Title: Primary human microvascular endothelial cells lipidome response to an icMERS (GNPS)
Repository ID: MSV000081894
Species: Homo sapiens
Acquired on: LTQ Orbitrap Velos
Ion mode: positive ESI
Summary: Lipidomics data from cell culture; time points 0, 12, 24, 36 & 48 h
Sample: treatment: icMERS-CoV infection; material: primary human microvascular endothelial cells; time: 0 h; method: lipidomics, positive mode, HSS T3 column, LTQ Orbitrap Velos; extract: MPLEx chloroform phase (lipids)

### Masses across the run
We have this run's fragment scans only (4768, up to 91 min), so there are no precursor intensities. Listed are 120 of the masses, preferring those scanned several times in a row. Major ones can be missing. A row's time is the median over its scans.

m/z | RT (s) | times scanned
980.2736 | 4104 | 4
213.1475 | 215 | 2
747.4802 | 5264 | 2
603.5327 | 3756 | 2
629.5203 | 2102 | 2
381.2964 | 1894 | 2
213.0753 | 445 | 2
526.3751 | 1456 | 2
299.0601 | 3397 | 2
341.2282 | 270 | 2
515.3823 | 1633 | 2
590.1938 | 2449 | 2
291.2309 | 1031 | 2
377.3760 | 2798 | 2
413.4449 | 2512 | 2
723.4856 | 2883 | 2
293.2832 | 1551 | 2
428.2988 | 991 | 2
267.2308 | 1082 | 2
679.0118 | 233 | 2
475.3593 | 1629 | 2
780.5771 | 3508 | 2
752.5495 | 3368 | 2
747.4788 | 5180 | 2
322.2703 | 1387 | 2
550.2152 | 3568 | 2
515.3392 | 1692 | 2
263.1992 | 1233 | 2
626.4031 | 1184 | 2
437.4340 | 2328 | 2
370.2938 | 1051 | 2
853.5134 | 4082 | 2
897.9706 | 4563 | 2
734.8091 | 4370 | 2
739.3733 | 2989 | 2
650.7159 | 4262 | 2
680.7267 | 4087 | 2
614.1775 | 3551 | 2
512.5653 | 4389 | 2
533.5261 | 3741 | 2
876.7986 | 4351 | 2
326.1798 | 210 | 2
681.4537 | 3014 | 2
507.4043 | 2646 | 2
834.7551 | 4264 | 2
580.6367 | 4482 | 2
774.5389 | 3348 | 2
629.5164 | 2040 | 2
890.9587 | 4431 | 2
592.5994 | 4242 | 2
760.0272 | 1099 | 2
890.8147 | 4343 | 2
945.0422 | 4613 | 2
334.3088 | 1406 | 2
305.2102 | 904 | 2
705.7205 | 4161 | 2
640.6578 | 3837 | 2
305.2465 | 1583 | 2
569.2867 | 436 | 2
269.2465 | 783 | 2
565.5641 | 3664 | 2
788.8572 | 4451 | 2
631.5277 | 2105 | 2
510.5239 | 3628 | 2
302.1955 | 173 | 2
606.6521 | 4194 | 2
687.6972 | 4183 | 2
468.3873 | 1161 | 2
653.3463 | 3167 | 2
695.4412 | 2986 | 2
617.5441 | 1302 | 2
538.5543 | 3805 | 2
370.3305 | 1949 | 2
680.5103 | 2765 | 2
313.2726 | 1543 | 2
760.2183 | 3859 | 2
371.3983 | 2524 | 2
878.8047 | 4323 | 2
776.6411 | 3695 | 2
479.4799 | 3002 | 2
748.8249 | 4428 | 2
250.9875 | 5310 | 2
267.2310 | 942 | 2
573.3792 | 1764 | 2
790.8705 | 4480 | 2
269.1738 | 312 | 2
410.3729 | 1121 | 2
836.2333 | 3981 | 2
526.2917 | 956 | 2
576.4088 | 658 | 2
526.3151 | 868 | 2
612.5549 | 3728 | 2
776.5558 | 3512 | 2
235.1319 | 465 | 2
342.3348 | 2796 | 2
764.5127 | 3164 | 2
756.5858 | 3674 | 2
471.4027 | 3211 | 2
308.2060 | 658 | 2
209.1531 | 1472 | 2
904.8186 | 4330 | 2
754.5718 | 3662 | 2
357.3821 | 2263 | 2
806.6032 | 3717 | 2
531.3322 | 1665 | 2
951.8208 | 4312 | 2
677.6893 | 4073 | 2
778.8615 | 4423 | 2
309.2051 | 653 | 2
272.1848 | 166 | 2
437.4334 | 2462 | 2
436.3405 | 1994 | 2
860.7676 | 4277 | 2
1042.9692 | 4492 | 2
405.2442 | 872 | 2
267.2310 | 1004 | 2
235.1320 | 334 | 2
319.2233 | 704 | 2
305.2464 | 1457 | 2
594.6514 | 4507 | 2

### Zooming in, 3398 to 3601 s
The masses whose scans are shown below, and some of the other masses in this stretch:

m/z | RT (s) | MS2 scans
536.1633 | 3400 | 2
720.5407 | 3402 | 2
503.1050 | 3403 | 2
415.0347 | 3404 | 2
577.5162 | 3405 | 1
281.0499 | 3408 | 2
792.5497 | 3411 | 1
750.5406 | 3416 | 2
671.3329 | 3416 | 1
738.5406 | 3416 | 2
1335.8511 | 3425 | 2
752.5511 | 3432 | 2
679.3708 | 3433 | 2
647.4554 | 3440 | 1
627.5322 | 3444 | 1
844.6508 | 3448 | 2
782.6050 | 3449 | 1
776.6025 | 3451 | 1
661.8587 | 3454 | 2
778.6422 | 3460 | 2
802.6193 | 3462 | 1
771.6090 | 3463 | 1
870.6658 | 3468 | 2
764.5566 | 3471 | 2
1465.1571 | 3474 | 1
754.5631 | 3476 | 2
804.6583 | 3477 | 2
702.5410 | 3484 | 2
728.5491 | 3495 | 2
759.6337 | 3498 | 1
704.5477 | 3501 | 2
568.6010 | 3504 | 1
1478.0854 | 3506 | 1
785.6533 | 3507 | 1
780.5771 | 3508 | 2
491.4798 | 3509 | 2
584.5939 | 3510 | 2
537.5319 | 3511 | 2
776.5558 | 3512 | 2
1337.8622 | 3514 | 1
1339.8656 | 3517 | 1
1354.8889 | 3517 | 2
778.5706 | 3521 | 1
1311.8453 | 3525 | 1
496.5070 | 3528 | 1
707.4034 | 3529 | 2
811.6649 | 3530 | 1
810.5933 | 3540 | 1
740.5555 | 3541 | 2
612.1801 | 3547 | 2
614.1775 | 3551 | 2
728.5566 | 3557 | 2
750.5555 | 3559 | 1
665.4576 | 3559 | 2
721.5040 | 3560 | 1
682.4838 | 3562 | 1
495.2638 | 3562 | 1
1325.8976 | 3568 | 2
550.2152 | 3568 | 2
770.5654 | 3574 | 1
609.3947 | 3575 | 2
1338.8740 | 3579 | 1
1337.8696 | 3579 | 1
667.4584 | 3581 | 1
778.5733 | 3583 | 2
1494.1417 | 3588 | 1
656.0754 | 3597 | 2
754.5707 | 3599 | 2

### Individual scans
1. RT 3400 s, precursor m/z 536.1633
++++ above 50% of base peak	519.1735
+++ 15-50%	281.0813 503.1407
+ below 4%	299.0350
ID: Likely siloxane background ion. This scan alone may not settle the call. (p = 0.93)

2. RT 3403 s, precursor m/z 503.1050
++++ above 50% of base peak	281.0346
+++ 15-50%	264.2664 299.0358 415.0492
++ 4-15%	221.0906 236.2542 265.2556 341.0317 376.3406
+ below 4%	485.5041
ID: Likely siloxane background ion. This scan alone may not settle the call. (p = 0.93)

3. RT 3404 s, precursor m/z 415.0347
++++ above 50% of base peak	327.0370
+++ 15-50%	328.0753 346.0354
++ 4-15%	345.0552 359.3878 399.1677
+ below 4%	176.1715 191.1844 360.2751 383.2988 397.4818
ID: Likely inorganic or metal-containing ion. This scan alone may not settle the call. (p = 0.78)

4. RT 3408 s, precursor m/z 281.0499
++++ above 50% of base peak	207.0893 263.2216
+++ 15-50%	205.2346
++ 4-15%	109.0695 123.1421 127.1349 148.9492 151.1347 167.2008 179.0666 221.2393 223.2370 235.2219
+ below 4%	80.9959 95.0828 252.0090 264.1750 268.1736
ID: Tentative composition C13H14ClN2OS+. This scan alone may not settle the call.

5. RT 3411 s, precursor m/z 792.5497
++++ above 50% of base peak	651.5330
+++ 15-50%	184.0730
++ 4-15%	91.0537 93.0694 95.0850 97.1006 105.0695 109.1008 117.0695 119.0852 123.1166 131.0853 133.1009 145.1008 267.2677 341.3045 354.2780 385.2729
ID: Assigned product ions: 341.3045 C21H41O3+, 184.0730 C5H15NO4P+, 131.0853 C10H11+, 109.1008 C8H13+, 95.0850 C7H11+, 91.0537 C7H7+. Ion formula C45H79NO8P+; adduct and structure open. (p = 1.00) Likely class: Glycerophospholipids.

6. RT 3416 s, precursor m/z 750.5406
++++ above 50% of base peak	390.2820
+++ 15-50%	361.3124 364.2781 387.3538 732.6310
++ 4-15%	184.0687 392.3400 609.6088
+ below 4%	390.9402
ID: Tentative composition C43H77NO7P+. This scan alone may not settle the call.

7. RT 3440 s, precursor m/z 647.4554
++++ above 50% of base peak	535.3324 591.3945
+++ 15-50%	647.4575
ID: Peaks explained: 591.3945 C38H56O3P+, 535.3324 C34H48O3P+. Tentatively Irgafos 168, CC(C)(C)c1ccc(OP(Oc2ccc(C(C)(C)C)cc2C(C)(C)C)Oc2ccc(C(C)(C)C)cc2C(C)(C)C)c(C(C)(C)C)c1 (C42H63O3P, [M+H]+). (p = 0.51). Likely class: Benzene and substituted derivatives.
Structure candidates for C42H63O3P [M+H]+, most likely first: Irgafos 168, CC(C)(C)c1ccc(OP(Oc2ccc(C(C)(C)C)cc2C(C)(C)C)Oc2ccc(C(C)(C)C)cc2C(C)(C)C)c(C(C)(C)C)c1, p=51%; tris(3,5-ditert-butylphenyl) phosphite, CC(C)(C)c1cc(OP(Oc2cc(C(C)(C)C)cc(C(C)(C)C)c2)Oc2cc(C(C)(C)C)cc(C(C)(C)C)c2)cc(C(C)(C)C)c1, p=4%; tris(2,6-ditert-butylphenyl) phosphite, CC(C)(C)c1cccc(C(C)(C)C)c1OP(Oc1c(C(C)(C)C)cccc1C(C)(C)C)Oc1c(C(C)(C)C)cccc1C(C)(C)C, p=4%; other, p=41%

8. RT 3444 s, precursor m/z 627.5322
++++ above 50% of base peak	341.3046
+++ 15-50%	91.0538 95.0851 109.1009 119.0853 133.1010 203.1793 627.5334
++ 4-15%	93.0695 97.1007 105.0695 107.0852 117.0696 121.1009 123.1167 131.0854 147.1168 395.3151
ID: Peaks explained: 341.3046 C21H41O3+, 203.1793 C15H23+, 119.0853 C9H11+, 95.0851 C7H11+. Ion formula C41H71O4+; adduct and structure open. (p = 0.96) Likely class: Glycerolipids.

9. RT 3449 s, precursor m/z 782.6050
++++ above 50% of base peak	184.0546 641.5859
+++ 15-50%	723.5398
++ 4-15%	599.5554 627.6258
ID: Tentative composition C45H85NO7P+. This scan alone may not settle the call. Some main peaks are unassigned, so the spectrum may be mixed.

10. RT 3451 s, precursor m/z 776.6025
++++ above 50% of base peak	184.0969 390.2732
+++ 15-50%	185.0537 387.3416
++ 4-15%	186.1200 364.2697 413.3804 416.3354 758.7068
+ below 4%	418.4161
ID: Tentative composition C46H82NO8+.

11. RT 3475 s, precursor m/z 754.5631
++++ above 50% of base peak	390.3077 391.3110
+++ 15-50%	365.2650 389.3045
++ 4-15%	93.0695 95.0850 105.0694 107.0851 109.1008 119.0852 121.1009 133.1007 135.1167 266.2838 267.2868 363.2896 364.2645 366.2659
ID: Small ions: 121.1009 C9H13+, 119.0852 C9H11+, 107.0851 C8H11+, 95.0850 C7H11+, 93.0695 C7H9+.

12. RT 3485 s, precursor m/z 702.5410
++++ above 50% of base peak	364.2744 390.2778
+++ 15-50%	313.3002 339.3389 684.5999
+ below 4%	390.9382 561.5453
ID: Tentative composition C39H77NO7P+. This scan alone may not settle the call.

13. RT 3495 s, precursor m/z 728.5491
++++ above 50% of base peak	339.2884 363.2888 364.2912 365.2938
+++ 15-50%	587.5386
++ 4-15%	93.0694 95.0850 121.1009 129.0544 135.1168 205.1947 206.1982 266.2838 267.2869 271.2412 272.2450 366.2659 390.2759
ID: Small ions: 135.1168 C10H15+, 129.0544 C6H9O3+, 121.1009 C9H13+, 95.0850 C7H11+, 93.0694 C7H9+.

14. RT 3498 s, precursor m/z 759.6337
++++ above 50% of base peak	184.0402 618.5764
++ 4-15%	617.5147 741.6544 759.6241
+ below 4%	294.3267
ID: Tentative composition C43H88N2O6P+. This scan alone may not settle the call.

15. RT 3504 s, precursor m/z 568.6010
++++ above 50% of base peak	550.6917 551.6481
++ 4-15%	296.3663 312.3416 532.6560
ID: Tentative composition C37H78NO2+.

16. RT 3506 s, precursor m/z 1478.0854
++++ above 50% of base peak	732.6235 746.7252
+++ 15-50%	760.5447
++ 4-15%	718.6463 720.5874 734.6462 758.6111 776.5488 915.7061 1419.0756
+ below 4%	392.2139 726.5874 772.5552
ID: Tentative composition C82H156N2NaO14P2+. This ion alone may not settle the call. Some main peaks are unassigned, so the spectrum may be mixed.

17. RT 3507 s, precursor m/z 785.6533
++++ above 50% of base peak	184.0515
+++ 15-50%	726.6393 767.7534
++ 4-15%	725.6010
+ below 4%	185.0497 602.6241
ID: Probably SM 40:2;O2, C45H89N2O6P, as [M+H]+. This scan alone may not settle the call. (p = 0.72)

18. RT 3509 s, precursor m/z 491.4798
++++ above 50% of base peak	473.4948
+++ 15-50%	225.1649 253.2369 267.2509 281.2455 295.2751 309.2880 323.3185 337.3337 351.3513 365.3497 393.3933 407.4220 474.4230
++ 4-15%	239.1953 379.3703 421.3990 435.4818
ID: Tentative composition C33H63O2+. This scan alone may not settle the call. Some main peaks are unassigned, so the spectrum may be mixed.

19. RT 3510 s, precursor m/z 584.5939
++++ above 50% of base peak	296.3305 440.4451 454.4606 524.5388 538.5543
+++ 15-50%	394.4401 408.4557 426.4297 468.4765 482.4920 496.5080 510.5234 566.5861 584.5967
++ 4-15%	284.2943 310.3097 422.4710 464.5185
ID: Assigned product ions: 538.5543 C35H72NO2+, 454.4606 C29H60NO2+, 440.4451 C28H58NO2+, 296.3305 C20H42N+. Tentative composition C37H78NO3+. (p = 0.64)

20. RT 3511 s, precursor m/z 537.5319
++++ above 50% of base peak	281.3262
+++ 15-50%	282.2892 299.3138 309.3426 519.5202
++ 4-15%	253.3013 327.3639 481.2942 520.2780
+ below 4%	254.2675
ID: Ion formula C34H69N2O2+; adduct and structure open. This scan alone may not settle the call. Some main peaks are unassigned, so the spectrum may be mixed.

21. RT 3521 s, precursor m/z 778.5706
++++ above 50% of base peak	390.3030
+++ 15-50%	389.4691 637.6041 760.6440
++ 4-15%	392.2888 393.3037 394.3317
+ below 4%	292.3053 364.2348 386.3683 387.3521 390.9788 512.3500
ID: Tentatively the lipid PE 40:4 (C45H82NO8P, [M+H-H2O]+). (p = 0.51)

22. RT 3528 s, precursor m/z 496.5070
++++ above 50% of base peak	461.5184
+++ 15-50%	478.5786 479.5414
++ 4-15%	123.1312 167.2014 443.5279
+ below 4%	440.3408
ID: Tentative composition C32H66NO2+. This scan alone may not settle the call.

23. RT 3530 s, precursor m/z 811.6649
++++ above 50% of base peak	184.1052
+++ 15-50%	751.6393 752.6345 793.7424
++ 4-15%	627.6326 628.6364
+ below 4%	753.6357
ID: Tentative composition C47H92N2O6P+. This scan alone may not settle the call. Some main peaks are unassigned, so the spectrum may be mixed.

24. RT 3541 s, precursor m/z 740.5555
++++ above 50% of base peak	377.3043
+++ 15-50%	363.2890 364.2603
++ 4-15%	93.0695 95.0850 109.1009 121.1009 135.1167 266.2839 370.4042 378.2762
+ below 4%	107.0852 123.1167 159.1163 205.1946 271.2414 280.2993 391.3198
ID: Fragments: 377.3043 C24H41O3+, 363.2890 C23H39O3+. Ion formula C42H79NO7P+; adduct and structure open. (p = 0.99) Likely class: Glycerophospholipids.

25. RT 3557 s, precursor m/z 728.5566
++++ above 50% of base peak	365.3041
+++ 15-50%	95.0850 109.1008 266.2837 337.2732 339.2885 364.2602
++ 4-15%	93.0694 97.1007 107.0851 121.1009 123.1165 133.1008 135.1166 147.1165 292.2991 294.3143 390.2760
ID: Assigned ions: 365.3041 C23H41O3+, 339.2885 C21H39O3+, 266.2837 C18H36N+. Likely formula C41H78NO7P ([M+H]+, ion C41H79NO7P+). (p = 0.99) Likely class: Glycerophospholipids.

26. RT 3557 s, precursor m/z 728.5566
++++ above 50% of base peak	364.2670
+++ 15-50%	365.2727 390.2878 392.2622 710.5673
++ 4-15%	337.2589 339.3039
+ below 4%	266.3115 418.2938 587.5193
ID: Tentative composition C41H79NO7P+.

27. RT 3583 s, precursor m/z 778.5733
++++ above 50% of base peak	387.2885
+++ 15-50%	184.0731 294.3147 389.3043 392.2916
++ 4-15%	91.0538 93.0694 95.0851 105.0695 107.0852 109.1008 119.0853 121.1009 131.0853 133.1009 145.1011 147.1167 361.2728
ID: Assigned ions: 387.2885 C25H39O3+, 184.0731 C5H15NO4P+. Ion formula C45H81NO7P+; adduct and structure open. (p = 1.00) Likely class: Glycerophospholipids.

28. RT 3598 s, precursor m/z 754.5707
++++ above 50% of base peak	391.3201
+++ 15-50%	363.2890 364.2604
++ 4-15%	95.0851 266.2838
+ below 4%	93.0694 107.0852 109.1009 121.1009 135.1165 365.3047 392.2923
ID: Ion formula C43H81NO7P+; adduct and structure open. (p = 1.00) Likely class: Glycerophospholipids.

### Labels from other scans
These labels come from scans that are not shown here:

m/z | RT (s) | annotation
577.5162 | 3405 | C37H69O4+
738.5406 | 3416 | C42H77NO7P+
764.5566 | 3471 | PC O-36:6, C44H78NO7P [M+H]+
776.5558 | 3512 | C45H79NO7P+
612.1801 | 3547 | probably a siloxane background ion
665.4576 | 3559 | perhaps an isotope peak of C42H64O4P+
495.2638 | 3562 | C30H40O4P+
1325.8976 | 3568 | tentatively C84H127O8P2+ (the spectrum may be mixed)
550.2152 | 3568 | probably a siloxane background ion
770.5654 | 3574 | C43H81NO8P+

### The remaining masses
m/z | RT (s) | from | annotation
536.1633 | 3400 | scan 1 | probably a siloxane background ion
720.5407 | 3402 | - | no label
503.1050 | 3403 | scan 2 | probably a siloxane background ion
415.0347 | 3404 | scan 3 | probably an inorganic or metal-containing ion
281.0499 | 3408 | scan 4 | tentatively C13H14ClN2OS+
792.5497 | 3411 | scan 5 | C45H79NO8P+
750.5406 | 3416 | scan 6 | tentatively C43H77NO7P+
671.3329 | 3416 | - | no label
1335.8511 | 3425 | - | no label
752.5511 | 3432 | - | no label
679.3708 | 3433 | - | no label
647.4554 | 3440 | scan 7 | tentatively Irgafos 168, C42H63O3P [M+H]+, usually a lab contaminant
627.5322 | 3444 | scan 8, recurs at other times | C41H71O4+ (perhaps background, or a peak's tail)
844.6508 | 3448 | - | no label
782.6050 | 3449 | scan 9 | tentatively C45H85NO7P+ (the spectrum may be mixed)
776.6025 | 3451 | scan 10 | tentatively C46H82NO8+
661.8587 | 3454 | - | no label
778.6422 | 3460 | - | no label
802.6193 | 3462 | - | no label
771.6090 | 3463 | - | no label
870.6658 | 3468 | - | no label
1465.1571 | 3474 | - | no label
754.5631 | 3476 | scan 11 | no label
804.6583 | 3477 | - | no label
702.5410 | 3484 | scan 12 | tentatively C39H77NO7P+
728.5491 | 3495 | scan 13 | no label
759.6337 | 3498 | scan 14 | tentatively C43H88N2O6P+
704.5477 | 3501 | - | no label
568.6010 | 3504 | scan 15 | tentatively C37H78NO2+
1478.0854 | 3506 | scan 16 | tentatively C82H156N2NaO14P2+ (the spectrum may be mixed)
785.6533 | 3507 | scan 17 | likely SM 40:2;O2, C45H89N2O6P [M+H]+
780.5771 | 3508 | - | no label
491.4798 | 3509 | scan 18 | tentatively C33H63O2+ (the spectrum may be mixed)
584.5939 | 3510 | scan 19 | tentatively C37H78NO3+
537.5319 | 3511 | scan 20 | probably C34H69N2O2+ (the spectrum may be mixed)
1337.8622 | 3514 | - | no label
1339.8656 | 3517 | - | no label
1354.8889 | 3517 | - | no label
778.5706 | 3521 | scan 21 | tentatively PE 40:4, C45H82NO8P [M+H-H2O]+
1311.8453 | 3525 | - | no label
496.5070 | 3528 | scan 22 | tentatively C32H66NO2+
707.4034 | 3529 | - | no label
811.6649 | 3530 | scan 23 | tentatively C47H92N2O6P+ (the spectrum may be mixed)
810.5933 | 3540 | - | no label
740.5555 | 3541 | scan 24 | C42H79NO7P+
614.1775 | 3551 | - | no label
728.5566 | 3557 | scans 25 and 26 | probably C41H78NO7P [M+H]+
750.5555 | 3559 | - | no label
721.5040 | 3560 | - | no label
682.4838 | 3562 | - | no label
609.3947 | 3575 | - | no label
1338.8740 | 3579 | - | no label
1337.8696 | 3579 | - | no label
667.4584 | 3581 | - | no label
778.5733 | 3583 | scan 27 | C45H81NO7P+
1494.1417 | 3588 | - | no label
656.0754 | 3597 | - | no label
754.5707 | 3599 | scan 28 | C43H81NO7P+